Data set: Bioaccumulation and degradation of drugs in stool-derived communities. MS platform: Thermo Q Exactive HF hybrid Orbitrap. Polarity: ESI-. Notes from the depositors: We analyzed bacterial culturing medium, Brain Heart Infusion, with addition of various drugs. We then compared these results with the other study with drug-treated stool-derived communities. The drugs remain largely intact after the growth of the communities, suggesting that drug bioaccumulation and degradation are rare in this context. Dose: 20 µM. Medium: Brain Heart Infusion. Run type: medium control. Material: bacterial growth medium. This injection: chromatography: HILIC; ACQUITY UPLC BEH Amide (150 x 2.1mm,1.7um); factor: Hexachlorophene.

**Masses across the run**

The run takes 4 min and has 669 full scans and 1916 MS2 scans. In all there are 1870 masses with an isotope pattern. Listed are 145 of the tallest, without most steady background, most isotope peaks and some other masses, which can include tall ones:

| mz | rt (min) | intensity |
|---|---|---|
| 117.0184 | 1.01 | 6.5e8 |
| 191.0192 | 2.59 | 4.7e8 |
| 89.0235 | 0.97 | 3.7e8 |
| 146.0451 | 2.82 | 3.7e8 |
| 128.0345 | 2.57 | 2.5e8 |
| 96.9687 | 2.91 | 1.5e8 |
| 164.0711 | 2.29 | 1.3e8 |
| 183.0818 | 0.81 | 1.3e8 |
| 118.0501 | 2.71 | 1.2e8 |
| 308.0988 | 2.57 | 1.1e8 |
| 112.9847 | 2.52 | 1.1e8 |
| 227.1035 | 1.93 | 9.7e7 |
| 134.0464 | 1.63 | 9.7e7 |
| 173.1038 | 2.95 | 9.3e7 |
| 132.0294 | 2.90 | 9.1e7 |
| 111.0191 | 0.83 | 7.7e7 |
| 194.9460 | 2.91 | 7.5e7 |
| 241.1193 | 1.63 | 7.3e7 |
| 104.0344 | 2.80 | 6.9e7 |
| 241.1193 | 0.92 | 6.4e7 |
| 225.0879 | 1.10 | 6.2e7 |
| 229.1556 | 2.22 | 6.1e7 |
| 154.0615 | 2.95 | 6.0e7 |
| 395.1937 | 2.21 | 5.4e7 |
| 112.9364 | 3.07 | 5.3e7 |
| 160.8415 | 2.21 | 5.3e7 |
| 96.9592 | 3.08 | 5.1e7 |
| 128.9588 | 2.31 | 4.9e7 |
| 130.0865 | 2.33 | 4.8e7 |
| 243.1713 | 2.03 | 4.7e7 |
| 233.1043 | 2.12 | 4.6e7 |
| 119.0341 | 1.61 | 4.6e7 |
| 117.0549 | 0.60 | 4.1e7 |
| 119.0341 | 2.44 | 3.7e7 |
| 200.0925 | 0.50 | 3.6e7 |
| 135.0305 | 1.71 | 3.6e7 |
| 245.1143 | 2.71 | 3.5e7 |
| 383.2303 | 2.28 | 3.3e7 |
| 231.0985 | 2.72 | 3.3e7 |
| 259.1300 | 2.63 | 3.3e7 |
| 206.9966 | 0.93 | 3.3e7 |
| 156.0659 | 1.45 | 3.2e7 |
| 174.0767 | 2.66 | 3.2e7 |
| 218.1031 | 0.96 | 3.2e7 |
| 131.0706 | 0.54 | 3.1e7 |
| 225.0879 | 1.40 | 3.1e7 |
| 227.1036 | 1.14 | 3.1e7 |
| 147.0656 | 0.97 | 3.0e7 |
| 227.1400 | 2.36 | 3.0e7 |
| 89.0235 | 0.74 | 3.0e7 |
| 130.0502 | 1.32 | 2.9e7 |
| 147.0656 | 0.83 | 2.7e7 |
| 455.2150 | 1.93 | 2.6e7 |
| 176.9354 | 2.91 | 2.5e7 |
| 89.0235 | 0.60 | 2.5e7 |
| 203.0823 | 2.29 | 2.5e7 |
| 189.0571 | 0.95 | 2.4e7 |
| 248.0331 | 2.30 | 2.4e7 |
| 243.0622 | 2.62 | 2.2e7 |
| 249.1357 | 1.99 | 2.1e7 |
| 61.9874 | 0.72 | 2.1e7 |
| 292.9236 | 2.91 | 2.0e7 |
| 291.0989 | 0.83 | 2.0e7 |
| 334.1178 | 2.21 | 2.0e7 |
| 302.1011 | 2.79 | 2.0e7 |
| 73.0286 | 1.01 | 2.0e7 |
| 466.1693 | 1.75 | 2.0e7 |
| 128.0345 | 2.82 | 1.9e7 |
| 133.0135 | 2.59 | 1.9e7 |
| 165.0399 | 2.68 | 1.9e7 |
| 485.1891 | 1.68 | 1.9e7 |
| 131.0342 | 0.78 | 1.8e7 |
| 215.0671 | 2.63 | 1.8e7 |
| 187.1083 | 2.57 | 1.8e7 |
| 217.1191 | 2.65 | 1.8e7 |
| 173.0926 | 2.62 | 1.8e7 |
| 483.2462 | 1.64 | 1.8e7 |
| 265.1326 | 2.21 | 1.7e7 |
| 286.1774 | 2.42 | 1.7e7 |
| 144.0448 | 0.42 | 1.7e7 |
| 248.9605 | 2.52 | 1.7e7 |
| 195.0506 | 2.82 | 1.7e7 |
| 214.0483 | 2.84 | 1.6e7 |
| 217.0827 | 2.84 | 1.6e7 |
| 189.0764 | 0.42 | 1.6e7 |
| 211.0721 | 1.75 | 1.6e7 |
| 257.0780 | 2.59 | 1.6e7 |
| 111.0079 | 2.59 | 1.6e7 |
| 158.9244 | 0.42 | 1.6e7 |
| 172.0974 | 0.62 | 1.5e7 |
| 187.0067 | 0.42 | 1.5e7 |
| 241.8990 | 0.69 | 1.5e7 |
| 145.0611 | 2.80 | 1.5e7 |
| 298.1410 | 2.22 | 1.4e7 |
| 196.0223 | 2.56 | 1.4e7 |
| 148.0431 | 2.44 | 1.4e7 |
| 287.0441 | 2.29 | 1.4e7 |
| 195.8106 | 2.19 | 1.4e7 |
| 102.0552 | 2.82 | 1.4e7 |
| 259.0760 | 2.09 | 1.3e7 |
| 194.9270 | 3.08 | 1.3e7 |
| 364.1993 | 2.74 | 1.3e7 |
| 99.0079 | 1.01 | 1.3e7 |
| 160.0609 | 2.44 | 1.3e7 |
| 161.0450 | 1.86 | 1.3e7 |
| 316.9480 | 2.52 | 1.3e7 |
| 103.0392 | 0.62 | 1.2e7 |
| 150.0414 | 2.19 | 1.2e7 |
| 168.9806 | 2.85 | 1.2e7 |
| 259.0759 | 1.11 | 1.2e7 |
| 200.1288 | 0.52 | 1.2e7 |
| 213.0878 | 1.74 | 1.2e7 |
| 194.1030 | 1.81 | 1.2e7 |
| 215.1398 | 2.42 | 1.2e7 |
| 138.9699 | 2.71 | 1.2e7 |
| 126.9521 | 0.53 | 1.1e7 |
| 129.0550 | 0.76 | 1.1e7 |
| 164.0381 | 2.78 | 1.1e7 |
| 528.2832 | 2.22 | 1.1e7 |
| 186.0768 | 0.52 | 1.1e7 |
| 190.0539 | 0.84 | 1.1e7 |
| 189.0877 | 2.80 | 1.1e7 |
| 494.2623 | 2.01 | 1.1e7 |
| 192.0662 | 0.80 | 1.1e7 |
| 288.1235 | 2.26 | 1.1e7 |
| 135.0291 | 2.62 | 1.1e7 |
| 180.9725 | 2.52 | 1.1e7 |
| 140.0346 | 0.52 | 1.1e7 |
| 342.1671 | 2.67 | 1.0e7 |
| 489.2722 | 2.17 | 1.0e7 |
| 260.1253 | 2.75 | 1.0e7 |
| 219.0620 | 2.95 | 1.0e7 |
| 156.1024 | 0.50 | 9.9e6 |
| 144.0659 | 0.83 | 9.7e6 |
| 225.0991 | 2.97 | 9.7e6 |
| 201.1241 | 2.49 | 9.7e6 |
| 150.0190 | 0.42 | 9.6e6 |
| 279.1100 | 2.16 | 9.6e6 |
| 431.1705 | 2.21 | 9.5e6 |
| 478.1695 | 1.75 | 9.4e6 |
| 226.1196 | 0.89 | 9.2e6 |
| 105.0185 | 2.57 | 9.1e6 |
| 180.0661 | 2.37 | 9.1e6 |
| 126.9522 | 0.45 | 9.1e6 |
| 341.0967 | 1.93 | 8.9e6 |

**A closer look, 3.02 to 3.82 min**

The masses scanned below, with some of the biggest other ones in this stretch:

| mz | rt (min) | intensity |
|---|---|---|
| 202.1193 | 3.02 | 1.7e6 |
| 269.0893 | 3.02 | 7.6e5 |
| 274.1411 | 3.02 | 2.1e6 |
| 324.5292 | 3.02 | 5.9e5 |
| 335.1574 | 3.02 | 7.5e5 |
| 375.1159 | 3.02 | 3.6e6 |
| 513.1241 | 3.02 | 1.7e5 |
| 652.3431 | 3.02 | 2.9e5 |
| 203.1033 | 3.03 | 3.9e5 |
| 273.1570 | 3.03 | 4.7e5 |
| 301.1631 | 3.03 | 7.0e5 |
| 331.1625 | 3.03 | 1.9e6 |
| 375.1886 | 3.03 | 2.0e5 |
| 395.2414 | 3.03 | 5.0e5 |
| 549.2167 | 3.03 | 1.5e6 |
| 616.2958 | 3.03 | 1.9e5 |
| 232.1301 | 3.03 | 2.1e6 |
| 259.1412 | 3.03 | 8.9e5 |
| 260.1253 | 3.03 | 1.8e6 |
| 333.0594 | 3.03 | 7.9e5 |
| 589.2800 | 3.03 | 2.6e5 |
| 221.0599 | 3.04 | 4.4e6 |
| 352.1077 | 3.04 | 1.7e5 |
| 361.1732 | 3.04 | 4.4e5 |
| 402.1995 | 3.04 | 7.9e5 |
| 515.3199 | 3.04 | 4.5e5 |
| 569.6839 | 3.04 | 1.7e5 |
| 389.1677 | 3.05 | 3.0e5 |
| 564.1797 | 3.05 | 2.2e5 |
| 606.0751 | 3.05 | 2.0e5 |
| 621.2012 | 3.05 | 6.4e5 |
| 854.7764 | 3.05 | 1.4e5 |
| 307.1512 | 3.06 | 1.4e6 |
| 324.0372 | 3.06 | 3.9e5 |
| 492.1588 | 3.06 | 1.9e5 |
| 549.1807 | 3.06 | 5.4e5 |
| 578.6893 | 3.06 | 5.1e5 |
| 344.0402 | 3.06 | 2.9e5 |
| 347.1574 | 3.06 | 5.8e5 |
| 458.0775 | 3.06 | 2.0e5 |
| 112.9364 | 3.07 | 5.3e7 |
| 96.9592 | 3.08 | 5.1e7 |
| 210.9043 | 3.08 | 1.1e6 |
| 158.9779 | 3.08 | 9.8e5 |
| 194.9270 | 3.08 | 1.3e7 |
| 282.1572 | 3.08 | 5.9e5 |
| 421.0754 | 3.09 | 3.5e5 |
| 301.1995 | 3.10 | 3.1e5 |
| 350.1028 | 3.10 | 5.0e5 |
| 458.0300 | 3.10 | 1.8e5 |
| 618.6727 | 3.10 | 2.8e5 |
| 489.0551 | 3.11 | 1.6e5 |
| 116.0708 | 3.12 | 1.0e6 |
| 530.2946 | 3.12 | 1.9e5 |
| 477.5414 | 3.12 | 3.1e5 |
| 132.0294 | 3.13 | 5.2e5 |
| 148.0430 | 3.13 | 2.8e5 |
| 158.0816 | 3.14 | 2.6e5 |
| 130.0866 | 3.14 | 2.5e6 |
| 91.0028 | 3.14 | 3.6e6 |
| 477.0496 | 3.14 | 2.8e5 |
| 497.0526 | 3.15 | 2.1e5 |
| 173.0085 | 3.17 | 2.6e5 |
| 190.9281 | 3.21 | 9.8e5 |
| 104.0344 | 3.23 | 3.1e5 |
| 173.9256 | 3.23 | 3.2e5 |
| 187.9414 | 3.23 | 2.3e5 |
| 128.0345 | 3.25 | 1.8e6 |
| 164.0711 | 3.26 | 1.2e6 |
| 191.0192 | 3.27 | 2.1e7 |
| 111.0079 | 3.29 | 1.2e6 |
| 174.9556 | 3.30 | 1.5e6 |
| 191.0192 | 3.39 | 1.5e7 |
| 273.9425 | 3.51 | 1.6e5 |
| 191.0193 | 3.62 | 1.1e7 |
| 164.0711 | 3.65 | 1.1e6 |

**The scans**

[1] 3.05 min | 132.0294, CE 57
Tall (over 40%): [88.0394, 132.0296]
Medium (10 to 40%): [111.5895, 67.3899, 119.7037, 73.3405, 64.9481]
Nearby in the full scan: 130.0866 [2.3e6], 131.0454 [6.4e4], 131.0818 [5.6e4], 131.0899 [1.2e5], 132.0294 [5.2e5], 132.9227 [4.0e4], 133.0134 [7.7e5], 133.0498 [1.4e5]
Losses from the precursor: CO2 to 88.0394. Composition C4H6NO4-; not identified further. A better scan would help confirm this.

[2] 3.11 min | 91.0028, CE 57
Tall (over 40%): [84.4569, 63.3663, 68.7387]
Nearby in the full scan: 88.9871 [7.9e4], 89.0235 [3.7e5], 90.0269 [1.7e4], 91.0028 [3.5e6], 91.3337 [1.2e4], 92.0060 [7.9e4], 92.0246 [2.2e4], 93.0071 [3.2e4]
Best ion formula, uncertain: C2H3O4-. May be an in-source fragment. Much of the strong signal is not assigned to this ion.

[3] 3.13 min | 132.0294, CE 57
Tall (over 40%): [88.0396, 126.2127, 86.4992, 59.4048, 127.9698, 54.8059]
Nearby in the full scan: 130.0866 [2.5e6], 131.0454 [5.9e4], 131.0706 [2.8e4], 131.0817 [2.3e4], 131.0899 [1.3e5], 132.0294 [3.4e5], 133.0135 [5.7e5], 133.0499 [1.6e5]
Losses from the precursor: CO2 to 88.0396. Composition C4H6NO4-; not identified further. A better scan would help confirm this. Much of the strong signal is not assigned to this ion.

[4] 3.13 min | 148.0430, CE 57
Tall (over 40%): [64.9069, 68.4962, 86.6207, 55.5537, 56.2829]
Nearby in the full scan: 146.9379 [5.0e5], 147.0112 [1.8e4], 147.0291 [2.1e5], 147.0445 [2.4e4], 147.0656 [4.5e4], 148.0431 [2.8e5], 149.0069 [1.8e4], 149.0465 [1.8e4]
Best ion formula, uncertain: C5H8NO4-. The selected precursor is its M+2 isotope peak.

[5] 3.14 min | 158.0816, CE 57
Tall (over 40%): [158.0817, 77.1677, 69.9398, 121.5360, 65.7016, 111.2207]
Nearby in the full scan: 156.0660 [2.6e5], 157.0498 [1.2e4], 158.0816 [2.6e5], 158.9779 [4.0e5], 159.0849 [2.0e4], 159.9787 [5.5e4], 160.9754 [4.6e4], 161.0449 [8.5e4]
Best ion formula, uncertain: C7H12NO3-. A better scan would help confirm this. Much of the strong signal is not assigned to this ion.

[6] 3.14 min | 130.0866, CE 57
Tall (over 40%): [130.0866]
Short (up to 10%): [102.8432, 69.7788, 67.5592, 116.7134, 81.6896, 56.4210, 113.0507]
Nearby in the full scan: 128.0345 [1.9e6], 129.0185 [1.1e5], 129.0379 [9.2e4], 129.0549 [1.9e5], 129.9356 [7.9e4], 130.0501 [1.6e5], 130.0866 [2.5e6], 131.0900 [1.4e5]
Best ion formula, uncertain: C6H12NO2-. A better scan would help confirm this.

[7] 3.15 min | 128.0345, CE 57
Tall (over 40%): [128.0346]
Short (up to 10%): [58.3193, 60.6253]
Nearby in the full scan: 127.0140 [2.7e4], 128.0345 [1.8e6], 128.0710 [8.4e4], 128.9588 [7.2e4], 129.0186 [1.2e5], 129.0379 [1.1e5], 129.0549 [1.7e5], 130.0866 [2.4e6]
Best ion formula, uncertain: C5H6NO3-. A better scan would help confirm this.

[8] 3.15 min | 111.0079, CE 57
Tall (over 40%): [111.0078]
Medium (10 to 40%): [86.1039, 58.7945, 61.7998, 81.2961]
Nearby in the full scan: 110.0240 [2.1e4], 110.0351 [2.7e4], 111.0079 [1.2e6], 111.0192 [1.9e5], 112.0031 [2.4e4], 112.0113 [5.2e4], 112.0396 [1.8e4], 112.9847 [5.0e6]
Composition C5H3O3-; not identified further. A better scan would help confirm this.

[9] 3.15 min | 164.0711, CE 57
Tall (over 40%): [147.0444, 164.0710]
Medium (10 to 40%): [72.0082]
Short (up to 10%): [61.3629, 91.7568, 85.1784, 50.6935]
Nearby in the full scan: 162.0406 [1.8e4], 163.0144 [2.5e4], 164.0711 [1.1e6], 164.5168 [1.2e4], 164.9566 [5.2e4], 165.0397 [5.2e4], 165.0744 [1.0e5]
Losses from the precursor: NH3 to 147.0444. Fragment formulas: 147.0444 C9H7O2-, 72.0082 C2H2NO2-. C9H11NO2, seen as [M-H]-; assigned to Phenylalanine, NC(Cc1ccccc1)C(=O)O. Class: Carboxylic acids and derivatives.
Possible structures for C9H11NO2 [M-H]- (probability):
Phenylalanine, NC(Cc1ccccc1)C(=O)O: 97%
something else: 3%

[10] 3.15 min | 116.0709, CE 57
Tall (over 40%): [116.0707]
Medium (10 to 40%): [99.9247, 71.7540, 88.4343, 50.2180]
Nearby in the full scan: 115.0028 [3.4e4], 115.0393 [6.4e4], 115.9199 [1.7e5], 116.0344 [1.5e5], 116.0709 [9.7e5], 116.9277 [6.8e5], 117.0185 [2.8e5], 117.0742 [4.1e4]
Composition C5H10NO2-; not identified further. A better scan would help confirm this.

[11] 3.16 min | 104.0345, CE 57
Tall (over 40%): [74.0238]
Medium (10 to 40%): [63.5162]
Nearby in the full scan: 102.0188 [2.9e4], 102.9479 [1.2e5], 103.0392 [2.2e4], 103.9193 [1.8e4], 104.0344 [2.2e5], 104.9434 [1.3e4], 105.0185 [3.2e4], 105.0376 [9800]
Losses from the precursor: CH2O to 74.0238. Likely formula C3H7NO3 ([M-H]-, ion C3H6NO3-). A better scan would help confirm this.
Possible structures for C3H7NO3 [M-H]- (probability):
SERINE, NC(CO)C(=O)O: 27%
2,3-dihydroxypropanamide, NC(=O)C(O)CO: 11%
something else: 62%

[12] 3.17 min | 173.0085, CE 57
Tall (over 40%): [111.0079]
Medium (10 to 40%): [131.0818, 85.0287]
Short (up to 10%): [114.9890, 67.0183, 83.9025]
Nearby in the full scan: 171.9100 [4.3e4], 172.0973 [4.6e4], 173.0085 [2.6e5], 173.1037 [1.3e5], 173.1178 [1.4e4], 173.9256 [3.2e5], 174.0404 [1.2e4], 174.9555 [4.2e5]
Assigned ions: 111.0079 C5H3O3-, 85.0287 C4H5O2-. Likely formula C6H6O6 ([M-H]-, ion C6H5O6-).
Possible structures (probability):
4-hydroxy-2,6-dioxooxane-4-carboxylic acid, O=C1CC(O)(C(=O)O)CC(=O)O1 as [M-H]- (in silico): 6%
5-oxooxolane-2,3-dicarboxylic acid, O=C1CC(C(=O)O)C(C(=O)O)O1 as [M-H]-: 6%
3-(carboxymethyl)-4-oxooxetane-2-carboxylic acid, O=C(O)CC1C(=O)OC1C(=O)O as [M-H]-: 5%
3,4-dihydroxyhexa-2,4-dienedioic acid, O=C(O)C=C(O)C(O)=CC(=O)O as [M-H]-: 4%
Citric acid, O=C(O)CC(O)(CC(=O)O)C(=O)O as [M-H-H2O]-: 4%
something else: 75%

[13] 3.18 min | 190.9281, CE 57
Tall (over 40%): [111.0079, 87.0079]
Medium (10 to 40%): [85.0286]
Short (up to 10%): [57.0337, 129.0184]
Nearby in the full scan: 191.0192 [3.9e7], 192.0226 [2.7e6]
Likely inorganic or metal-containing ion. A better scan would help confirm this. The spectrum may be mixed.

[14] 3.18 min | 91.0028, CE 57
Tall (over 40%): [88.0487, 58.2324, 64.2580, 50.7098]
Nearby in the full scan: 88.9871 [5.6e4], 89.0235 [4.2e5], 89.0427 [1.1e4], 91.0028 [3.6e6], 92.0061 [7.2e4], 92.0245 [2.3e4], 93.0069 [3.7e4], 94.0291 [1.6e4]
Best ion formula, uncertain: C2H3O4-. May be an in-source fragment. Much of the strong signal is not assigned to this ion.

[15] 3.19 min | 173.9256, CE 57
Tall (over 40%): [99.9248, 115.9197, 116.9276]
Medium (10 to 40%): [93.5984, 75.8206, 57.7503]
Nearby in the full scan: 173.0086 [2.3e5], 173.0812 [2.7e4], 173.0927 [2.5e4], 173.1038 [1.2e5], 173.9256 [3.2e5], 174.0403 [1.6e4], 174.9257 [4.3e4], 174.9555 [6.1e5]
Likely metal adduct ion.

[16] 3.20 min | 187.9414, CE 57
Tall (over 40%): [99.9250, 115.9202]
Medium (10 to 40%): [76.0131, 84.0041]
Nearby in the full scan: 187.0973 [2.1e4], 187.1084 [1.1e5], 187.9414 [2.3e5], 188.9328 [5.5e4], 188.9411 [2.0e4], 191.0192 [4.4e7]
Likely inorganic or metal-containing ion.

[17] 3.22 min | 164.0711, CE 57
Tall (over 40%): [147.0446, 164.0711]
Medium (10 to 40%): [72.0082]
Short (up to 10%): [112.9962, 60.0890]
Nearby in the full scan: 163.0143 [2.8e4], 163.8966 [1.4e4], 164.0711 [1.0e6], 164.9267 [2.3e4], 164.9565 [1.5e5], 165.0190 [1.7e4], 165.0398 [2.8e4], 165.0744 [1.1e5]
Peaks explained: 147.0446 C9H7O2-, 72.0082 C2H2NO2-. Likely formula C9H11NO2 ([M-H]-, ion C9H10NO2-).
Possible structures for C9H11NO2 [M-H]- (probability):
Phenylalanine, NC(Cc1ccccc1)C(=O)O: 38%
something else: 62%

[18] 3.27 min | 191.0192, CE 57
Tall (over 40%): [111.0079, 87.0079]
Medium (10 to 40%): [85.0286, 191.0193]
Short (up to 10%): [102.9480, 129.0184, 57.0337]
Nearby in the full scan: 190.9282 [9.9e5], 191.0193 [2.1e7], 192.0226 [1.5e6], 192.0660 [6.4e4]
Fragment formulas: 129.0184 C5H5O4-, 111.0079 C5H3O3-, 87.0079 C3H3O3-, 85.0286 C4H5O2-. Citric acid, C6H8O7, [M-H]-, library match (level 2). SMILES O=C(O)CC(O)(CC(=O)O)C(=O)O. Class: Organic acids and derivatives > Carboxylic acids and derivatives.

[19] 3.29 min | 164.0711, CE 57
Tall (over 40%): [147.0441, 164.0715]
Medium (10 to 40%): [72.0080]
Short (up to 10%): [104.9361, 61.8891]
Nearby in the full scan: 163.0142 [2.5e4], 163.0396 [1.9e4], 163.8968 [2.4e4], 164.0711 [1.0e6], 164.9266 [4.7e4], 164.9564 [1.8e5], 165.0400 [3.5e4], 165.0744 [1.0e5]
Assigned ions: 147.0441 C9H7O2-, 72.0080 C2H2NO2-. Likely formula C9H11NO2 ([M-H]-, ion C9H10NO2-).
Possible structures for C9H11NO2 [M-H]- (probability):
Phenylalanine, NC(Cc1ccccc1)C(=O)O: 36%
something else: 64%

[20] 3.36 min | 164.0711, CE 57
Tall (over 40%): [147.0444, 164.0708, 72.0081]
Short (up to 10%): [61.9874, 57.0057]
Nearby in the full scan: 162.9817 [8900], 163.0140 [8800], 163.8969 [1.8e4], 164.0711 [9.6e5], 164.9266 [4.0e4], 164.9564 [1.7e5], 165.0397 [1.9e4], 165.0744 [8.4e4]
C9H11NO2, seen as [M-H]-; assigned to Phenylalanine, NC(Cc1ccccc1)C(=O)O. Class: Carboxylic acids and derivatives.
Possible structures for C9H11NO2 [M-H]- (probability):
Phenylalanine, NC(Cc1ccccc1)C(=O)O: 97%
something else: 3%

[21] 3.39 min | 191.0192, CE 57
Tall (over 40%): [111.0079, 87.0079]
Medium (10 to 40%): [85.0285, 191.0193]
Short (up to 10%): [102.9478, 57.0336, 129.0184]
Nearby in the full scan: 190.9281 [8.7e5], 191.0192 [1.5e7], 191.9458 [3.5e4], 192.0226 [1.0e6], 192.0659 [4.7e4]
C6H8O7, seen as [M-H]-. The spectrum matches Citric acid, O=C(O)CC(O)(CC(=O)O)C(=O)O (MSI level 2). (Organic acids and derivatives / Carboxylic acids and derivatives)

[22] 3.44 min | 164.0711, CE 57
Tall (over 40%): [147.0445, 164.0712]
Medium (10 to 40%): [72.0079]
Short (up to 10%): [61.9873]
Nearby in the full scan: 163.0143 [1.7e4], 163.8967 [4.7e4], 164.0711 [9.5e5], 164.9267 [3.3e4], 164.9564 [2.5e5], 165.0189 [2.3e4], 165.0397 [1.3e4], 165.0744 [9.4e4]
Fragments: 147.0445 C9H7O2-, 72.0079 C2H2NO2-. C9H11NO2, seen as [M-H]-; assigned to Phenylalanine, NC(Cc1ccccc1)C(=O)O. Class: Carboxylic acids and derivatives.
Possible structures for C9H11NO2 [M-H]- (probability):
Phenylalanine, NC(Cc1ccccc1)C(=O)O: 97%
something else: 3%

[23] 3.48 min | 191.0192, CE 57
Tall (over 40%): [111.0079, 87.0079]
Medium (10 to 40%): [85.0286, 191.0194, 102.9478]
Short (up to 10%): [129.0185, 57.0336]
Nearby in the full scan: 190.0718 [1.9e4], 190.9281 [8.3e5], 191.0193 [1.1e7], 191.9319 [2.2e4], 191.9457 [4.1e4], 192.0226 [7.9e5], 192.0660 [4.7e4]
Assigned product ions: 111.0079 C5H3O3-, 87.0079 C3H3O3-. Putatively Citric acid (C6H8O7, [M-H]-): O=C(O)CC(O)(CC(=O)O)C(=O)O. Class: Organic acids and derivatives > Carboxylic acids and derivatives.

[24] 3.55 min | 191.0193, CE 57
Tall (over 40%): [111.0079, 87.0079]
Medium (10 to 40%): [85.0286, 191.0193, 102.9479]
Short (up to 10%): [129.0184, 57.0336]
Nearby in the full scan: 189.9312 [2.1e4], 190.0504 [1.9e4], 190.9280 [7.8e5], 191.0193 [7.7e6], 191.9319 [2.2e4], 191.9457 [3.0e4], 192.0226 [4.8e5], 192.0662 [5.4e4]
Fragments: 111.0079 C5H3O3-, 87.0079 C3H3O3-, 85.0286 C4H5O2-. [M-H]-, C6H8O7, OC(=O)C(O)(CC(=O)O)CC(=O)O, Citric acid [level 2]. Belongs to Organic acids and derivatives > Carboxylic acids and derivatives.

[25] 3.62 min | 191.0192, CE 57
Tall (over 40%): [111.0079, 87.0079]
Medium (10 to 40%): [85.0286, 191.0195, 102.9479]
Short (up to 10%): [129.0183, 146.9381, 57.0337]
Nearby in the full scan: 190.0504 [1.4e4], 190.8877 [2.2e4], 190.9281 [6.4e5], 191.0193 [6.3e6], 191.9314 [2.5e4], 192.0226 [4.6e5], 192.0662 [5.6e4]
Assigned product ions: 111.0079 C5H3O3-, 87.0079 C3H3O3-. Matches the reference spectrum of Citric acid. Formula C6H8O7, ion [M-H]-, structure O=C(O)CC(O)(CC(=O)O)C(=O)O. Compound class: Carboxylic acids and derivatives.

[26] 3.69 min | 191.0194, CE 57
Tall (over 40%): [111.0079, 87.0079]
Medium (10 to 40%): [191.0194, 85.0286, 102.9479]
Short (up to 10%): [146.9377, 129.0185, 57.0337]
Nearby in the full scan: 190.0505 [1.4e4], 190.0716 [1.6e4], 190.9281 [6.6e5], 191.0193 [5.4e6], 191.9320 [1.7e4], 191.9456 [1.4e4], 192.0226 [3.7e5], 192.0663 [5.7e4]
Assigned ions: 111.0079 C5H3O3-, 87.0079 C3H3O3-, 85.0286 C4H5O2-. [M-H]-, C6H8O7, OC(CC(=O)O)(CC(=O)O)C(=O)O, Citric acid [level 2]. Class: Organic acids and derivatives > Carboxylic acids and derivatives.

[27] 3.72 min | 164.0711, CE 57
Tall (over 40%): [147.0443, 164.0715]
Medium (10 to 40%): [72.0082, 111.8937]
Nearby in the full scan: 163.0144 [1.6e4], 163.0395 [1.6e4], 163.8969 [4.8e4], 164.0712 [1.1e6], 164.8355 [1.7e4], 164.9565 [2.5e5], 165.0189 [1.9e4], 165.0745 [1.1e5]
Fragment formulas: 147.0443 C9H7O2-, 72.0082 C2H2NO2-. Likely formula C9H11NO2 ([M-H]-, ion C9H10NO2-).

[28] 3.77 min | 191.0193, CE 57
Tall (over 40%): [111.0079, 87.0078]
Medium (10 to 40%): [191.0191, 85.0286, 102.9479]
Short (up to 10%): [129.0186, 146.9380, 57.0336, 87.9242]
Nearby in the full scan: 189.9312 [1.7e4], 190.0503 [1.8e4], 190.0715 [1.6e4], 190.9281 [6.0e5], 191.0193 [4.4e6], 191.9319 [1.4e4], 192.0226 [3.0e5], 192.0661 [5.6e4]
Assigned ions: 111.0079 C5H3O3-, 87.0078 C3H3O3-, 85.0286 C4H5O2-. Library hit: Citric acid; C6H8O7; [M-H]-; O=C(O)CC(O)(CC(=O)O)C(=O)O. Class: Organic acids and derivatives > Carboxylic acids and derivatives.

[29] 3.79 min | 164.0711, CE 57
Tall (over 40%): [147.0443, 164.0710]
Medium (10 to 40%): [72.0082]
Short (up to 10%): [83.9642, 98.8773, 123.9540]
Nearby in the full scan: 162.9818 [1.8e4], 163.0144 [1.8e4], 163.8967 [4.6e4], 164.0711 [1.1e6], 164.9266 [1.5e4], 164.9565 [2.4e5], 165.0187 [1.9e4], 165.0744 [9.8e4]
Fragment formulas: 147.0443 C9H7O2-, 72.0082 C2H2NO2-. Likely formula C9H11NO2 ([M-H]-, ion C9H10NO2-).
Possible structures for C9H11NO2 [M-H]- (probability):
Phenylalanine, NC(Cc1ccccc1)C(=O)O: 36%
something else: 64%

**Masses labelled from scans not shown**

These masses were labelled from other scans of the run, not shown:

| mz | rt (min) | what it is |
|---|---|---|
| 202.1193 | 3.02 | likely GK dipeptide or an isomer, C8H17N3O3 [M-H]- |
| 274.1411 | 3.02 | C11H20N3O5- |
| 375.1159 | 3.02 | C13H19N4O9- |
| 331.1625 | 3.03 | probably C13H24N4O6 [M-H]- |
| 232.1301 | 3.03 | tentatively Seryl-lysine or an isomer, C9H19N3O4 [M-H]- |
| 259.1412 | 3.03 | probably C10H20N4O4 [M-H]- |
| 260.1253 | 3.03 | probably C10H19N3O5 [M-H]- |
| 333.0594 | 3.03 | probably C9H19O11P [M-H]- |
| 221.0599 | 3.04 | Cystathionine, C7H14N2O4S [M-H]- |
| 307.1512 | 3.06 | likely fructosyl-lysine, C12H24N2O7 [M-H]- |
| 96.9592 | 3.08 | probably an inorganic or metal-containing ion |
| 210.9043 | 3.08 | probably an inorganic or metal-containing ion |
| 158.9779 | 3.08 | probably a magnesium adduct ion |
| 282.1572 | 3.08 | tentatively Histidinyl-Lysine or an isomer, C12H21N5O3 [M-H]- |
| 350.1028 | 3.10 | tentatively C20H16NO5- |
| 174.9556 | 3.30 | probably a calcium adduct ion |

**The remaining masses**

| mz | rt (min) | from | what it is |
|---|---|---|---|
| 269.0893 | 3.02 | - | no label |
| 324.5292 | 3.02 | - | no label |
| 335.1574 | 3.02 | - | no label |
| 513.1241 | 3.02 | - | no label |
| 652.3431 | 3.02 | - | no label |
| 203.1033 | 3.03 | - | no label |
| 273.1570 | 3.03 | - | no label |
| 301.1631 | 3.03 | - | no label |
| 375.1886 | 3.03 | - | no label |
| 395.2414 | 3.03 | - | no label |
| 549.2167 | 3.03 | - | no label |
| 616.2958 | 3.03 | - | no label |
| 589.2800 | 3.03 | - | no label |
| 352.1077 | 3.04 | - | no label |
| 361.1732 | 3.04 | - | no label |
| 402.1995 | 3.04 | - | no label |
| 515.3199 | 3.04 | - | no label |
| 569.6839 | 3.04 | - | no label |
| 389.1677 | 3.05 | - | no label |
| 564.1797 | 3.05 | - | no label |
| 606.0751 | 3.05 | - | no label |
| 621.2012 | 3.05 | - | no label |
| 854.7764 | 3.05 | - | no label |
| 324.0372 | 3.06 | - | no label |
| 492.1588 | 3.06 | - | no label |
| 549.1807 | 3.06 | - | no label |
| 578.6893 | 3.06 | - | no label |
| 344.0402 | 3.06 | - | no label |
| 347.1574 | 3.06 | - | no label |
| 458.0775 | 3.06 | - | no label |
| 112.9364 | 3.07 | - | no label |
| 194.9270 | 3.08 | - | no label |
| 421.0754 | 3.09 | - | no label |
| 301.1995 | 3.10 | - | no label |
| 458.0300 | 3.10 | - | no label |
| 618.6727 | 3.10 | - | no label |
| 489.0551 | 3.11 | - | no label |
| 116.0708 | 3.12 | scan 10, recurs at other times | probably C5H10NO2- (perhaps background, or a peak's tail) |
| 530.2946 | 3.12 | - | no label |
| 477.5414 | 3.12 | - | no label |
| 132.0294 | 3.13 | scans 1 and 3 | probably C4H6NO4- |
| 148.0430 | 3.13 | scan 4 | perhaps an isotope peak of C5H8NO4- |
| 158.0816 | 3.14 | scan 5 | tentatively C7H12NO3- (the spectrum may be mixed) |
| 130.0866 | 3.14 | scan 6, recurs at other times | tentatively C6H12NO2- (perhaps background, or a peak's tail) |
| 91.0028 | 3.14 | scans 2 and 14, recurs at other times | tentatively C2H3O4- (the spectrum may be mixed) (perhaps background, or a peak's tail) |
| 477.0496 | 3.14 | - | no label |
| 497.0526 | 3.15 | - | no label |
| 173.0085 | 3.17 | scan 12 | probably C6H6O6 [M-H]- |
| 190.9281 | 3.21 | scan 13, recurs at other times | probably an inorganic or metal-containing ion (perhaps background, or a peak's tail) |
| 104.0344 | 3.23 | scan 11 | probably C3H7NO3 [M-H]- |
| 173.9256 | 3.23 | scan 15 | probably a metal adduct ion |
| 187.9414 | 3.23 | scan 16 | probably an inorganic or metal-containing ion |
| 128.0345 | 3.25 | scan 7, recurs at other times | tentatively C5H6NO3- (perhaps background, or a peak's tail) |
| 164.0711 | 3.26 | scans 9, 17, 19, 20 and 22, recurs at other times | Phenylalanine, C9H11NO2 [M-H]- (perhaps background, or a peak's tail) |
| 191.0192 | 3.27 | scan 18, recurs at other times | putatively Citric acid, C6H8O7 [M-H]- (perhaps background, or a peak's tail) |
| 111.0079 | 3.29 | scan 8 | probably C5H3O3- |
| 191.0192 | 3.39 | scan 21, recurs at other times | putatively Citric acid, C6H8O7 [M-H]- (perhaps background, or a peak's tail) |
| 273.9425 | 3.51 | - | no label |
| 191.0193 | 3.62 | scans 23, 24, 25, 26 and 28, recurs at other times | putatively Citric acid, C6H8O7 [M-H]- (perhaps background, or a peak's tail) |
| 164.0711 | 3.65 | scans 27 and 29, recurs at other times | probably C9H11NO2 [M-H]- (perhaps background, or a peak's tail) |